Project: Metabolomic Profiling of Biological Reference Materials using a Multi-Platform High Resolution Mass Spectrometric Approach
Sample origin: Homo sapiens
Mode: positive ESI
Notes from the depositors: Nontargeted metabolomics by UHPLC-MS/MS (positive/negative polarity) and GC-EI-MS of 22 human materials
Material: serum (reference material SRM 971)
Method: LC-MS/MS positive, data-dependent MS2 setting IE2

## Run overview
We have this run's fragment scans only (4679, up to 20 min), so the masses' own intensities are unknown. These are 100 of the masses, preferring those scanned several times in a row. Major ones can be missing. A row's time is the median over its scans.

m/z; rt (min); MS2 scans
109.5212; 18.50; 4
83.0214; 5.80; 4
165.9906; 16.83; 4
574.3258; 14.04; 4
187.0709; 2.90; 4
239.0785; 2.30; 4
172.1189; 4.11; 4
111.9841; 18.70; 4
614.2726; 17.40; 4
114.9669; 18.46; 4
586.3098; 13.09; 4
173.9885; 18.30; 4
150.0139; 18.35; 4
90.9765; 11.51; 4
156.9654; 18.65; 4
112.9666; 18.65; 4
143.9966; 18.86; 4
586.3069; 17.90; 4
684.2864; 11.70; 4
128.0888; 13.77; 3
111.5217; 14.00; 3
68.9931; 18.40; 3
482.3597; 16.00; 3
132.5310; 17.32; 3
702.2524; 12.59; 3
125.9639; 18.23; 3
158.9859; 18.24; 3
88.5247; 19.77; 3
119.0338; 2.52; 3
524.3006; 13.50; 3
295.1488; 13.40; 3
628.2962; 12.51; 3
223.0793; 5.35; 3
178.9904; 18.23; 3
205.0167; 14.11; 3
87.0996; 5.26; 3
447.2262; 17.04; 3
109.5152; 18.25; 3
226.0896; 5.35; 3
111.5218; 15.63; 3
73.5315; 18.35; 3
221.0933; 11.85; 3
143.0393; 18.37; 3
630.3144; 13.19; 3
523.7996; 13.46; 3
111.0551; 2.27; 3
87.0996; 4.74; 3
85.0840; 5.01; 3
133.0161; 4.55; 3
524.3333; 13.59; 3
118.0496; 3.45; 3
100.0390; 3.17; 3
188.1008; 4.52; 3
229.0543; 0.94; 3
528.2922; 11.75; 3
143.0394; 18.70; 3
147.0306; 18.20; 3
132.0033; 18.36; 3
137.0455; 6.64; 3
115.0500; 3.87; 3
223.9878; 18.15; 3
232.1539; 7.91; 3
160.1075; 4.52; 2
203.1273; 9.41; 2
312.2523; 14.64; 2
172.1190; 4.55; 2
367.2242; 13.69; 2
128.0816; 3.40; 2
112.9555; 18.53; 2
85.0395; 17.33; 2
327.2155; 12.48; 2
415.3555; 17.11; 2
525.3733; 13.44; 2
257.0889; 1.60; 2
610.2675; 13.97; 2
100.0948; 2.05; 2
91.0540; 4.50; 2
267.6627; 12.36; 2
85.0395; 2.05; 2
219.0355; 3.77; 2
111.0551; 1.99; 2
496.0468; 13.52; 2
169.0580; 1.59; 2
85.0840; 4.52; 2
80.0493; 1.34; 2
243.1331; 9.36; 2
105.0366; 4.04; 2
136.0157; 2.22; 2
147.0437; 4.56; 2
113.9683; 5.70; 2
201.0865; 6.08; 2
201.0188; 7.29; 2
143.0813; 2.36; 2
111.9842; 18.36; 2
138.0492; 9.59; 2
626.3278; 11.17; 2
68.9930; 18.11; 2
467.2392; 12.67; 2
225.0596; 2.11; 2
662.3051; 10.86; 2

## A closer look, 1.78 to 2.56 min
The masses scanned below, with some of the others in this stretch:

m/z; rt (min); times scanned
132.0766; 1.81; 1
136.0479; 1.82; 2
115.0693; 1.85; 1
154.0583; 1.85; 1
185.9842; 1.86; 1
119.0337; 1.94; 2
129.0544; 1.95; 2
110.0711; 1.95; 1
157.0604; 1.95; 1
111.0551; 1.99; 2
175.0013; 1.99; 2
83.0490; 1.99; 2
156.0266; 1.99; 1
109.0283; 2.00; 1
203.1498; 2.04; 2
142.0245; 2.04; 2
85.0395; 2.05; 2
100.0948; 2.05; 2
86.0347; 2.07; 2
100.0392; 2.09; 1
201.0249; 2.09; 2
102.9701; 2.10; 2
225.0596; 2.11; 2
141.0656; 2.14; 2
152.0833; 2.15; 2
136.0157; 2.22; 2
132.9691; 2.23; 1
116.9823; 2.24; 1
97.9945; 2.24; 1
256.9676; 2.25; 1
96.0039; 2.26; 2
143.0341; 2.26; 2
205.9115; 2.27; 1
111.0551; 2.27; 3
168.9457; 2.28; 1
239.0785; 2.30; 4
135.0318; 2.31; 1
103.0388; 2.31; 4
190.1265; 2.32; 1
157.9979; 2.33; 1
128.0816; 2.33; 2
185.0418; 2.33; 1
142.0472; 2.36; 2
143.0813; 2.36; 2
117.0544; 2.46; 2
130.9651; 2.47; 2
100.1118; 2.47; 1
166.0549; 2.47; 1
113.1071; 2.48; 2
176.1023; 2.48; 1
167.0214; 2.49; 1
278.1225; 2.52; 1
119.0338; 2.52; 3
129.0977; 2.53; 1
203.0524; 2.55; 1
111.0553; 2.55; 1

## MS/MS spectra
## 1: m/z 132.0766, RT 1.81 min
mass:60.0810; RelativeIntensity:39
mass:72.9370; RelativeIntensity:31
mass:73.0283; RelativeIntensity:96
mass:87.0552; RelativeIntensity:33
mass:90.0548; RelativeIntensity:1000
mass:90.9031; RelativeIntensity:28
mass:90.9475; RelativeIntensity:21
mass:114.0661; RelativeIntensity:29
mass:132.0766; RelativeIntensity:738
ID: [M+H]+ of C4H9N3O2; best candidate, uncertain: Creatine, CN(CC(=O)O)C(=N)N. Estimated probability 0.64.
Peak assignments:
  73.0283: C3H5O2+ (loss of CH5N3)
  90.0548: C3H8NO2+ (loss of CH2N2)
  132.0766: precursor
Chance of each structure for C4H9N3O2 [M+H]+:
  Creatine, CN(CC(=O)O)C(=N)N 64%
  2-carbamimidamidopropanoic acid, CC(NC(=N)N)C(=O)O 5%
  none of these 31%

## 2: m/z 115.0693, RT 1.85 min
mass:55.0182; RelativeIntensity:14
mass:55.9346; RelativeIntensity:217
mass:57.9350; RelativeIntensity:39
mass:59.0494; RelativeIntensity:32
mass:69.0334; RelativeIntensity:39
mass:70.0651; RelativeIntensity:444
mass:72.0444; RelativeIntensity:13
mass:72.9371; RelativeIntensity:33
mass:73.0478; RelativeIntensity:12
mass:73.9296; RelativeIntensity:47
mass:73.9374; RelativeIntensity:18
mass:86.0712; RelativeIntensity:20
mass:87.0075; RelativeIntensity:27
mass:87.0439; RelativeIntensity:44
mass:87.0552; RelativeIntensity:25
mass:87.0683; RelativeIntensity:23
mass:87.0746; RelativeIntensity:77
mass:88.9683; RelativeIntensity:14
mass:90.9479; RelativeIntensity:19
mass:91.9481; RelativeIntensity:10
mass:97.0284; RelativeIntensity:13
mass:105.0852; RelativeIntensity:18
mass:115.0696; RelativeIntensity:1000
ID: Ion formula C4H8N3O+; adduct and structure open. The selected precursor is its M+1 isotope peak.

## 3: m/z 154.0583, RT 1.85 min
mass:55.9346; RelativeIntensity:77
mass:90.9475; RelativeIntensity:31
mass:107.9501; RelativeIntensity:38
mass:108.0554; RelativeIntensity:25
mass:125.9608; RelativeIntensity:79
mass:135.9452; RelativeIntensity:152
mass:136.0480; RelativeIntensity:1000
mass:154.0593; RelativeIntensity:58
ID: Elutes with scan 1, and together they fit one molecule, C4H9N3O2, as [M+H]+ there and [M+Na]+ here. So this ion is probably C4H9N3NaO2+.
Peak assignments:
  136.0480: C4H7N3NaO+ (loss of H2O)
  154.0593: precursor
Chance of each structure for C4H9N3O2 [M+Na]+:
  Creatine, CN(CC(=O)O)C(=N)N 22%
  2-carbamimidamidopropanoic acid, CC(NC(=N)N)C(=O)O 19%
  none of these 59%

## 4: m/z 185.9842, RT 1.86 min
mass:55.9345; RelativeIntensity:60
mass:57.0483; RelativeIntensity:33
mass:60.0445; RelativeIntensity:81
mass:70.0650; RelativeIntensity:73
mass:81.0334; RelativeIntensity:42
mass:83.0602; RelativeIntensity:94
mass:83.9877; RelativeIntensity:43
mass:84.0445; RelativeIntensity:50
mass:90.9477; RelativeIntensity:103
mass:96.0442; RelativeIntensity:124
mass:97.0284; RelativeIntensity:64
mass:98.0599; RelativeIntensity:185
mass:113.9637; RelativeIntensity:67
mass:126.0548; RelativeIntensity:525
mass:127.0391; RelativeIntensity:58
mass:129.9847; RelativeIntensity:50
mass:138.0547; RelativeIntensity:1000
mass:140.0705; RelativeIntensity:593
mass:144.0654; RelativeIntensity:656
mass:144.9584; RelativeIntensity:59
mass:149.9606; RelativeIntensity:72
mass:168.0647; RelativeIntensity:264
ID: No annotation.

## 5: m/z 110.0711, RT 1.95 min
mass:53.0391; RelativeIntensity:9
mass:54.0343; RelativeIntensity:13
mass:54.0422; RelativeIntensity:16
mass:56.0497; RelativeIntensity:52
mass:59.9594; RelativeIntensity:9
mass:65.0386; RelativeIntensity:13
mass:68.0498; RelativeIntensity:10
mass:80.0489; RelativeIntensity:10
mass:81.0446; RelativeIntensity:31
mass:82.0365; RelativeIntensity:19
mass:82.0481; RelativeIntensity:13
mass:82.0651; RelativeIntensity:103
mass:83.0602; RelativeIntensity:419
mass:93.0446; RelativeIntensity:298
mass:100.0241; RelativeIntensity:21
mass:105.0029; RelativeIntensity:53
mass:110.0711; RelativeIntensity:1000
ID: Ion formula C5H8N3+; adduct and structure open. Estimated probability 1.00.
Peak assignments:
  56.0497: C3H6N+ (loss of C2H2N2)
  81.0446: C4H5N2+ (loss of CH3N)
  83.0602: C4H7N2+ (loss of HCN)
  93.0446: C5H5N2+ (loss of NH3)
  110.0711: precursor

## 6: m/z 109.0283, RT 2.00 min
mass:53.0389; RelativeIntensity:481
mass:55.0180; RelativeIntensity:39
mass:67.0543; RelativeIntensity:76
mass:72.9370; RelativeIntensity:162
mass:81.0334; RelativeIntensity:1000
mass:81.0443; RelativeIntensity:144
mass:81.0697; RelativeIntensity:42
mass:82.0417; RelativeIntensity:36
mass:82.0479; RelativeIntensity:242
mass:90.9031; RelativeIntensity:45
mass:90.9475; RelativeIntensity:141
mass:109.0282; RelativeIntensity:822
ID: Ion formula C6H5O2+; adduct and structure open. Estimated probability 1.00.
Peak assignments:
  53.0389: C4H5+ (loss of C2O2)
  81.0334: C5H5O+ (loss of CO)
  109.0282: precursor
Chance of each structure:
  1,4-benzoquinone, O=C1C=CC(=O)C=C1 as [M+H]+ 27%
  5-Hydroxymethyl-2-furancarboxaldehyde, O=Cc1ccc(CO)o1 as [M+H-H2O]+ 10%
  1,2-Benzoquinone, O=C1C=CC=CC1=O as [M+H]+ 6%
  none of these 57%

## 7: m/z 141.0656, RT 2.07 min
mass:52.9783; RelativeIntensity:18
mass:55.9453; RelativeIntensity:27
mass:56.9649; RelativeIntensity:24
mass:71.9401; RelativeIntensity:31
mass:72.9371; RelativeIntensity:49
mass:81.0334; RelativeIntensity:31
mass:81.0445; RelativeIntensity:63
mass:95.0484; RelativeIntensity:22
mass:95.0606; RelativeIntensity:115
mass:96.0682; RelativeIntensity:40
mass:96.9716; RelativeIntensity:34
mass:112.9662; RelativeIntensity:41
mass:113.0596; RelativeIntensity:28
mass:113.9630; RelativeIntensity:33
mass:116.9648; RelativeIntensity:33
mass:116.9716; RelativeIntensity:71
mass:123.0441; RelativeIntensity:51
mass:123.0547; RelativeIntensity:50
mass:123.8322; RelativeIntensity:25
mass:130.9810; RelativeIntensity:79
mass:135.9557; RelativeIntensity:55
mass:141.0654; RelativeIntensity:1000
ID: Likely formula C6H8N2O2 ([M+H]+, ion C6H9N2O2+).

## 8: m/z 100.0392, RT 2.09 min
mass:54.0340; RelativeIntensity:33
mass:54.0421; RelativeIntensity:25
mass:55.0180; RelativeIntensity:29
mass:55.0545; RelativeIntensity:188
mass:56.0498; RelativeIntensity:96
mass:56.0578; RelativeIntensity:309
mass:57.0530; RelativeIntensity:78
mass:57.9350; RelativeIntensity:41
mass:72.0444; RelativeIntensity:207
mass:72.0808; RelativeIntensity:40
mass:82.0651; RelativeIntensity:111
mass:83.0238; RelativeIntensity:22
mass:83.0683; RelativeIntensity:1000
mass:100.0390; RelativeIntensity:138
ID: Likely formula C4H5NO2 ([M+H]+, ion C4H6NO2+).

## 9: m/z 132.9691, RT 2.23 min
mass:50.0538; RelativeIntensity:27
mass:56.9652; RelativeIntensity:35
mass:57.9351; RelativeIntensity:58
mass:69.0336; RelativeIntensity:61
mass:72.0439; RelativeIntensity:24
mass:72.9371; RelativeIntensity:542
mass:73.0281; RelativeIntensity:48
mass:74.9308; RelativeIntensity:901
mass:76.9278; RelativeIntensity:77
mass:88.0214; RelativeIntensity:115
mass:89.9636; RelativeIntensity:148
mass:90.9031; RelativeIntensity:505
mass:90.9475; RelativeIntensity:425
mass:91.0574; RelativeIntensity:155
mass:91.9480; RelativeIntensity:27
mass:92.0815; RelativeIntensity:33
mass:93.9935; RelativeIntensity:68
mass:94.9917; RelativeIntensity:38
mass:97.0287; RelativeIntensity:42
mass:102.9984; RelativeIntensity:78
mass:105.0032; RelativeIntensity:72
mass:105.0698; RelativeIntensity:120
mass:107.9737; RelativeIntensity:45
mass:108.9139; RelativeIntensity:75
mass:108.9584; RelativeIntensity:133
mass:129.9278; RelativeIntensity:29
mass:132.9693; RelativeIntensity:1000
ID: Likely inorganic or metal-containing ion. Estimated probability 0.80.

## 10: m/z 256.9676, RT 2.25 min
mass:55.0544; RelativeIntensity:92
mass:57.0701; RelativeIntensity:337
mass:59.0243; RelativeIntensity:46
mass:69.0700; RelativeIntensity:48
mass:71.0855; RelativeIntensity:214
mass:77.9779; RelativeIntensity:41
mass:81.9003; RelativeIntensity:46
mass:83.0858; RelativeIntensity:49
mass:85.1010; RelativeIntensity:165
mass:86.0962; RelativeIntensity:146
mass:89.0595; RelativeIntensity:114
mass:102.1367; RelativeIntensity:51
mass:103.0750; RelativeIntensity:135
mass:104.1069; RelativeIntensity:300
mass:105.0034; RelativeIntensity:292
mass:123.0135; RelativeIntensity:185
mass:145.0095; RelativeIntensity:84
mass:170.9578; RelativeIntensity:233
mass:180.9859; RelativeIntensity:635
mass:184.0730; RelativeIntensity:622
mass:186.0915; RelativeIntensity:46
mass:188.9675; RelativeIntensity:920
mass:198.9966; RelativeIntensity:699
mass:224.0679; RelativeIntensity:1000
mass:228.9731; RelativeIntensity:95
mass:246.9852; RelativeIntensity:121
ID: Small ions: 55.0544 C4H7+.

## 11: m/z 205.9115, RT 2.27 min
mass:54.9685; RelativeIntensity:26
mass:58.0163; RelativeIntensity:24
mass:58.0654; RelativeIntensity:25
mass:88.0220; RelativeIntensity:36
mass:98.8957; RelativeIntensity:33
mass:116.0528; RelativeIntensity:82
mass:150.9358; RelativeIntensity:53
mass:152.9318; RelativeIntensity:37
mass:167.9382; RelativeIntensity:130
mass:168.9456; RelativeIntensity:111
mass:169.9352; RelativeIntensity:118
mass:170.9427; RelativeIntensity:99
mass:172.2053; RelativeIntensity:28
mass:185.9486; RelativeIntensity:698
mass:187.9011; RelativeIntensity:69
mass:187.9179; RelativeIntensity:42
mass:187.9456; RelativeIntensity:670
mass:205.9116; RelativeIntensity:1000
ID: Likely inorganic or metal-containing ion. Estimated probability 0.80.

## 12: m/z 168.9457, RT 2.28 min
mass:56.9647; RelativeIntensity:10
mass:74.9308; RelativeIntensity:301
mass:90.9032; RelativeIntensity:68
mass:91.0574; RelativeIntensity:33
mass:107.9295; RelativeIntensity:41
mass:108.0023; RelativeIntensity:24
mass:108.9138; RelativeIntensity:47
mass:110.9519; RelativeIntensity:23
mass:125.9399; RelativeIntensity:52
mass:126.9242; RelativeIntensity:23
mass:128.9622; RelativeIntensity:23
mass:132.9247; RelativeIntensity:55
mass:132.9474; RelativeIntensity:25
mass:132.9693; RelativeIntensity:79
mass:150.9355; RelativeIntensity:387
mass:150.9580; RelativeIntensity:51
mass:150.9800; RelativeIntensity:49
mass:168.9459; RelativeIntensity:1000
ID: Likely inorganic or metal-containing ion. Estimated probability 0.80.

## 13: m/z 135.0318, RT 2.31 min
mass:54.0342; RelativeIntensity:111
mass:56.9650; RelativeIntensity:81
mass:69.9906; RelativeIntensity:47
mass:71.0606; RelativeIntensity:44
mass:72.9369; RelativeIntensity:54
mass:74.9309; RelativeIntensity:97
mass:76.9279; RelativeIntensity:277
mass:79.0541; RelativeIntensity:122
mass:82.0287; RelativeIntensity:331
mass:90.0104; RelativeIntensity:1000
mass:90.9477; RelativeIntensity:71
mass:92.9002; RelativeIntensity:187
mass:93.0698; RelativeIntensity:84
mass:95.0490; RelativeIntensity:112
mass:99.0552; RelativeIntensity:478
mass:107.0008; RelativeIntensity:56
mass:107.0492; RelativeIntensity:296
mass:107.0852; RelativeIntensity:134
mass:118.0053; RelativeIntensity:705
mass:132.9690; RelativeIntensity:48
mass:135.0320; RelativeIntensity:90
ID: Ion formula probably C4H8ClN2O+. Estimated probability 0.89.
Peak assignments:
  54.0342: C3H4N+ (loss of CH4ClNO)
  71.0606: C3H7N2+ (loss of CHClO)
  90.0104: C3H5ClN+ (loss of CH3NO)
  99.0552: C4H7N2O+ (loss of HCl)
  107.0008: C2H4ClN2O+ (loss of C2H4)
  118.0053: C4H5ClNO+ (loss of NH3)
  135.0320: precursor
Chance of each structure for C4H7ClN2O [M+H]+:
  3-amino-2-chlorobut-2-enamide, CC(N)=C(Cl)C(N)=O 12%
  none of these 88%

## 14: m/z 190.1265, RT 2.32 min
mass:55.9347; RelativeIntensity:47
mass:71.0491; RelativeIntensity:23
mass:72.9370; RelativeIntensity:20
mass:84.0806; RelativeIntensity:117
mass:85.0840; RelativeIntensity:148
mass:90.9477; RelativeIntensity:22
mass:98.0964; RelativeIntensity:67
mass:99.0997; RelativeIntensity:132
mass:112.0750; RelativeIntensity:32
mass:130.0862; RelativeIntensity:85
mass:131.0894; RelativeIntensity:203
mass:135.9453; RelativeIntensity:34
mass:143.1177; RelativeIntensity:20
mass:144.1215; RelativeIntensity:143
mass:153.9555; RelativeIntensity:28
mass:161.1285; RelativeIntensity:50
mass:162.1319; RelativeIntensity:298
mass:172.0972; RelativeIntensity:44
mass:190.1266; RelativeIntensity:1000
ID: Ion formula C8H17N2O3+; adduct and structure open. The selected precursor is its M+1 isotope peak.

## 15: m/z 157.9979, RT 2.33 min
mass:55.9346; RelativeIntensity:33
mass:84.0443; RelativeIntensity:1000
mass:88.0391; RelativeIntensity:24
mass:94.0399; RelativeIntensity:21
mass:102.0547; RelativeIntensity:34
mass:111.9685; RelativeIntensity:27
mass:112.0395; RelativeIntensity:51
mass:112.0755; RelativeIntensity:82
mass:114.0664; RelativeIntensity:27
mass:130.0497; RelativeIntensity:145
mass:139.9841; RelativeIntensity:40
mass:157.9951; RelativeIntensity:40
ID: Unknown.

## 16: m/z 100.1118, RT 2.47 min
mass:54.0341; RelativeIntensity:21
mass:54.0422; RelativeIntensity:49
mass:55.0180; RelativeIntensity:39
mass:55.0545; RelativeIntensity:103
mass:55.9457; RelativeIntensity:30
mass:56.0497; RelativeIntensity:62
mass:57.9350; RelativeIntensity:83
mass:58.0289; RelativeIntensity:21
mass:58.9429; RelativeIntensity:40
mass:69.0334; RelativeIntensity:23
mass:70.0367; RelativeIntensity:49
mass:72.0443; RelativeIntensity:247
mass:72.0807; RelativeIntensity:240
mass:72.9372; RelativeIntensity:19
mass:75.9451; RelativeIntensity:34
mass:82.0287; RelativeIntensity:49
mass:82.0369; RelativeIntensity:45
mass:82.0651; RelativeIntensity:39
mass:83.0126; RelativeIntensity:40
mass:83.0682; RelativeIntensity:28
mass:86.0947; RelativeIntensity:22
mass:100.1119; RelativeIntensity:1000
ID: Likely formula C6H13N ([M+H]+, ion C6H14N+).

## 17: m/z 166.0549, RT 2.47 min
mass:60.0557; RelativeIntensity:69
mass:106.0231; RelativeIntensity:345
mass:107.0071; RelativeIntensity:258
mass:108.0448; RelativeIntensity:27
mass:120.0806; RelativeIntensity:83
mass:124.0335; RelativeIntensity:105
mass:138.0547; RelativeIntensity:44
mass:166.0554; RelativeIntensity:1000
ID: Small ions: 120.0806 C8H10N+.

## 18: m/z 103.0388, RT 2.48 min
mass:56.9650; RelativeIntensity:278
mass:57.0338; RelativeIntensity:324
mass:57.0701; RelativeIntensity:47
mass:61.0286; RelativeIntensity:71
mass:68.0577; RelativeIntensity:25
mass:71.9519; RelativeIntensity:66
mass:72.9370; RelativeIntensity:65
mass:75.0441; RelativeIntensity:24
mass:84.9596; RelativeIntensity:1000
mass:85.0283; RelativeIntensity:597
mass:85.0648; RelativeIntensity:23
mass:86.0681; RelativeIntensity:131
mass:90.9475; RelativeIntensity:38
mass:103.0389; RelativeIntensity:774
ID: Likely formula C4H6O3 ([M+H]+, ion C4H7O3+).

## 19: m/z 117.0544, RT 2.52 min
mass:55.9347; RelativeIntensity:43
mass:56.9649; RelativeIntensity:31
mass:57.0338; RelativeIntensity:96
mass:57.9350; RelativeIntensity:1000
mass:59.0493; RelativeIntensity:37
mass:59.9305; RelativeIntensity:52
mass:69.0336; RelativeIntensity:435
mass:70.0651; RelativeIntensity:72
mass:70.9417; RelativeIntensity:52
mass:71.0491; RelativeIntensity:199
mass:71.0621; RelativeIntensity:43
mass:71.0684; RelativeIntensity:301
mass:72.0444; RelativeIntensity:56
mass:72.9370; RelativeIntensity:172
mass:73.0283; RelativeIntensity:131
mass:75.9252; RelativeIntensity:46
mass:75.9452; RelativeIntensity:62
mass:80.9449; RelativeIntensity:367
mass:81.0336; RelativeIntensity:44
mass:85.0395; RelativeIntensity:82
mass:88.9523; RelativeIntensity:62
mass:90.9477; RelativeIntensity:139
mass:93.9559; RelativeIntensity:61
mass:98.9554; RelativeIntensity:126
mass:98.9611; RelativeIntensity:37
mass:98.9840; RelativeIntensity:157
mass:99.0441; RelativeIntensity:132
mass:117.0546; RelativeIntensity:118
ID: Likely formula C5H8O3 ([M+H]+, ion C5H9O3+).

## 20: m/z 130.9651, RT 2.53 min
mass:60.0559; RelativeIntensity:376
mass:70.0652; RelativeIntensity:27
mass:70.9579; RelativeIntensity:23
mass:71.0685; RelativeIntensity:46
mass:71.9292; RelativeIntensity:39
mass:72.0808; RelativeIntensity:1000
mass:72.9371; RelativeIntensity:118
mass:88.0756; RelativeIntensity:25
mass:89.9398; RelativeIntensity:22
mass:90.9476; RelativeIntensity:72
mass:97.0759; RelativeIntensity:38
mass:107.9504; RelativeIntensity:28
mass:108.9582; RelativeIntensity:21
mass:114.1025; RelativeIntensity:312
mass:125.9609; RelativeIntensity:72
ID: Unassigned.

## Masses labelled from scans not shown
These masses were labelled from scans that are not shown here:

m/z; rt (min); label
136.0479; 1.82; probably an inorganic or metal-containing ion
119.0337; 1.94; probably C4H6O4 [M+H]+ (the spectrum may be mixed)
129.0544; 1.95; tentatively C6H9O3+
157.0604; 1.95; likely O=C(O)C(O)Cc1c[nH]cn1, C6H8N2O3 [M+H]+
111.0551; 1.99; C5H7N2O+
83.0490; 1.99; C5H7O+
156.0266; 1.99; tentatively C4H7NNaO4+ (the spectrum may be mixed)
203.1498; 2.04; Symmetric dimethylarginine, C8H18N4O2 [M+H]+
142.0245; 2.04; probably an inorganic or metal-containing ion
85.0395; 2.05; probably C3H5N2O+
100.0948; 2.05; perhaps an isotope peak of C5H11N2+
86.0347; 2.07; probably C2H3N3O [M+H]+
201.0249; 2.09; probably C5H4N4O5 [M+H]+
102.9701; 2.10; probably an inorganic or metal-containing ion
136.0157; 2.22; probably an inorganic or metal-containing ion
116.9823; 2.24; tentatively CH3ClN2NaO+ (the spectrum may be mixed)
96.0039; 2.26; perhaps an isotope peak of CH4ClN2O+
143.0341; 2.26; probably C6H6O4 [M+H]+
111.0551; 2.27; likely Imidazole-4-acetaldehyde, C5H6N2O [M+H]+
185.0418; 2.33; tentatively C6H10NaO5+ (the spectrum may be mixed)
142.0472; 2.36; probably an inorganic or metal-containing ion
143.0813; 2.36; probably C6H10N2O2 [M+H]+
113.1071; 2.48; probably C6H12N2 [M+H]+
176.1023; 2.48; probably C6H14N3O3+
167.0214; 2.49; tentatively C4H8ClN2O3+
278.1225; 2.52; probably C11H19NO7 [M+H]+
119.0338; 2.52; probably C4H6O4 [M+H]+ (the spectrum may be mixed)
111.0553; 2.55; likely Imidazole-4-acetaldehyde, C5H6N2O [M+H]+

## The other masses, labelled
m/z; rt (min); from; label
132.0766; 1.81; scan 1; tentatively Creatine, C4H9N3O2 [M+H]+
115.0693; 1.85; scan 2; perhaps an isotope peak of C4H8N3O+
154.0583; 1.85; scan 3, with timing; probably [M+Na]+ of the molecule that gives 132.0766 (tentatively Creatine)
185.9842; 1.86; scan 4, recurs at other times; no label (perhaps background, or a peak's tail)
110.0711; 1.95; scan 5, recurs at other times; C5H8N3+ (perhaps background, or a peak's tail)
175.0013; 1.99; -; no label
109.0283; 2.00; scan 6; C6H5O2+
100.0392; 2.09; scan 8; probably C4H5NO2 [M+H]+
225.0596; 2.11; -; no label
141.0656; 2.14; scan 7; probably C6H8N2O2 [M+H]+
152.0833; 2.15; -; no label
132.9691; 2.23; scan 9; probably an inorganic or metal-containing ion
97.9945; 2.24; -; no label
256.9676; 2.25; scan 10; no label
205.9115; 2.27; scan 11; probably an inorganic or metal-containing ion
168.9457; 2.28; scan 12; probably an inorganic or metal-containing ion
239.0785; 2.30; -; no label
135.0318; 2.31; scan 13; tentatively C4H8ClN2O+
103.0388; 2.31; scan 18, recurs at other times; probably C4H6O3 [M+H]+ (perhaps background, or a peak's tail)
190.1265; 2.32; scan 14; perhaps an isotope peak of C8H17N2O3+
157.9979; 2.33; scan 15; no label
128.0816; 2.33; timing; probably [M+NH4]+ of the molecule that gives 111.0551 (likely Imidazole-4-acetaldehyde)
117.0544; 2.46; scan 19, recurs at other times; probably C5H8O3 [M+H]+ (perhaps background, or a peak's tail)
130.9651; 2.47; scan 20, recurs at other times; no label (perhaps background, or a peak's tail)
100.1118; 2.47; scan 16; probably C6H13N [M+H]+
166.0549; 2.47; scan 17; no label
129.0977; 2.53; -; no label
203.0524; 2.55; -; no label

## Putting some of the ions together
- At 1.81 min, 2 masses probably come from one molecule, tentatively Creatine (C4H9N3O2): 132.0766 [M+H]+ and 154.0583 [M+Na]+.
- At 2.27 min, 2 masses probably come from one molecule, likely Imidazole-4-acetaldehyde (C5H6N2O): 111.0551 [M+H]+ and 128.0816 [M+NH4]+.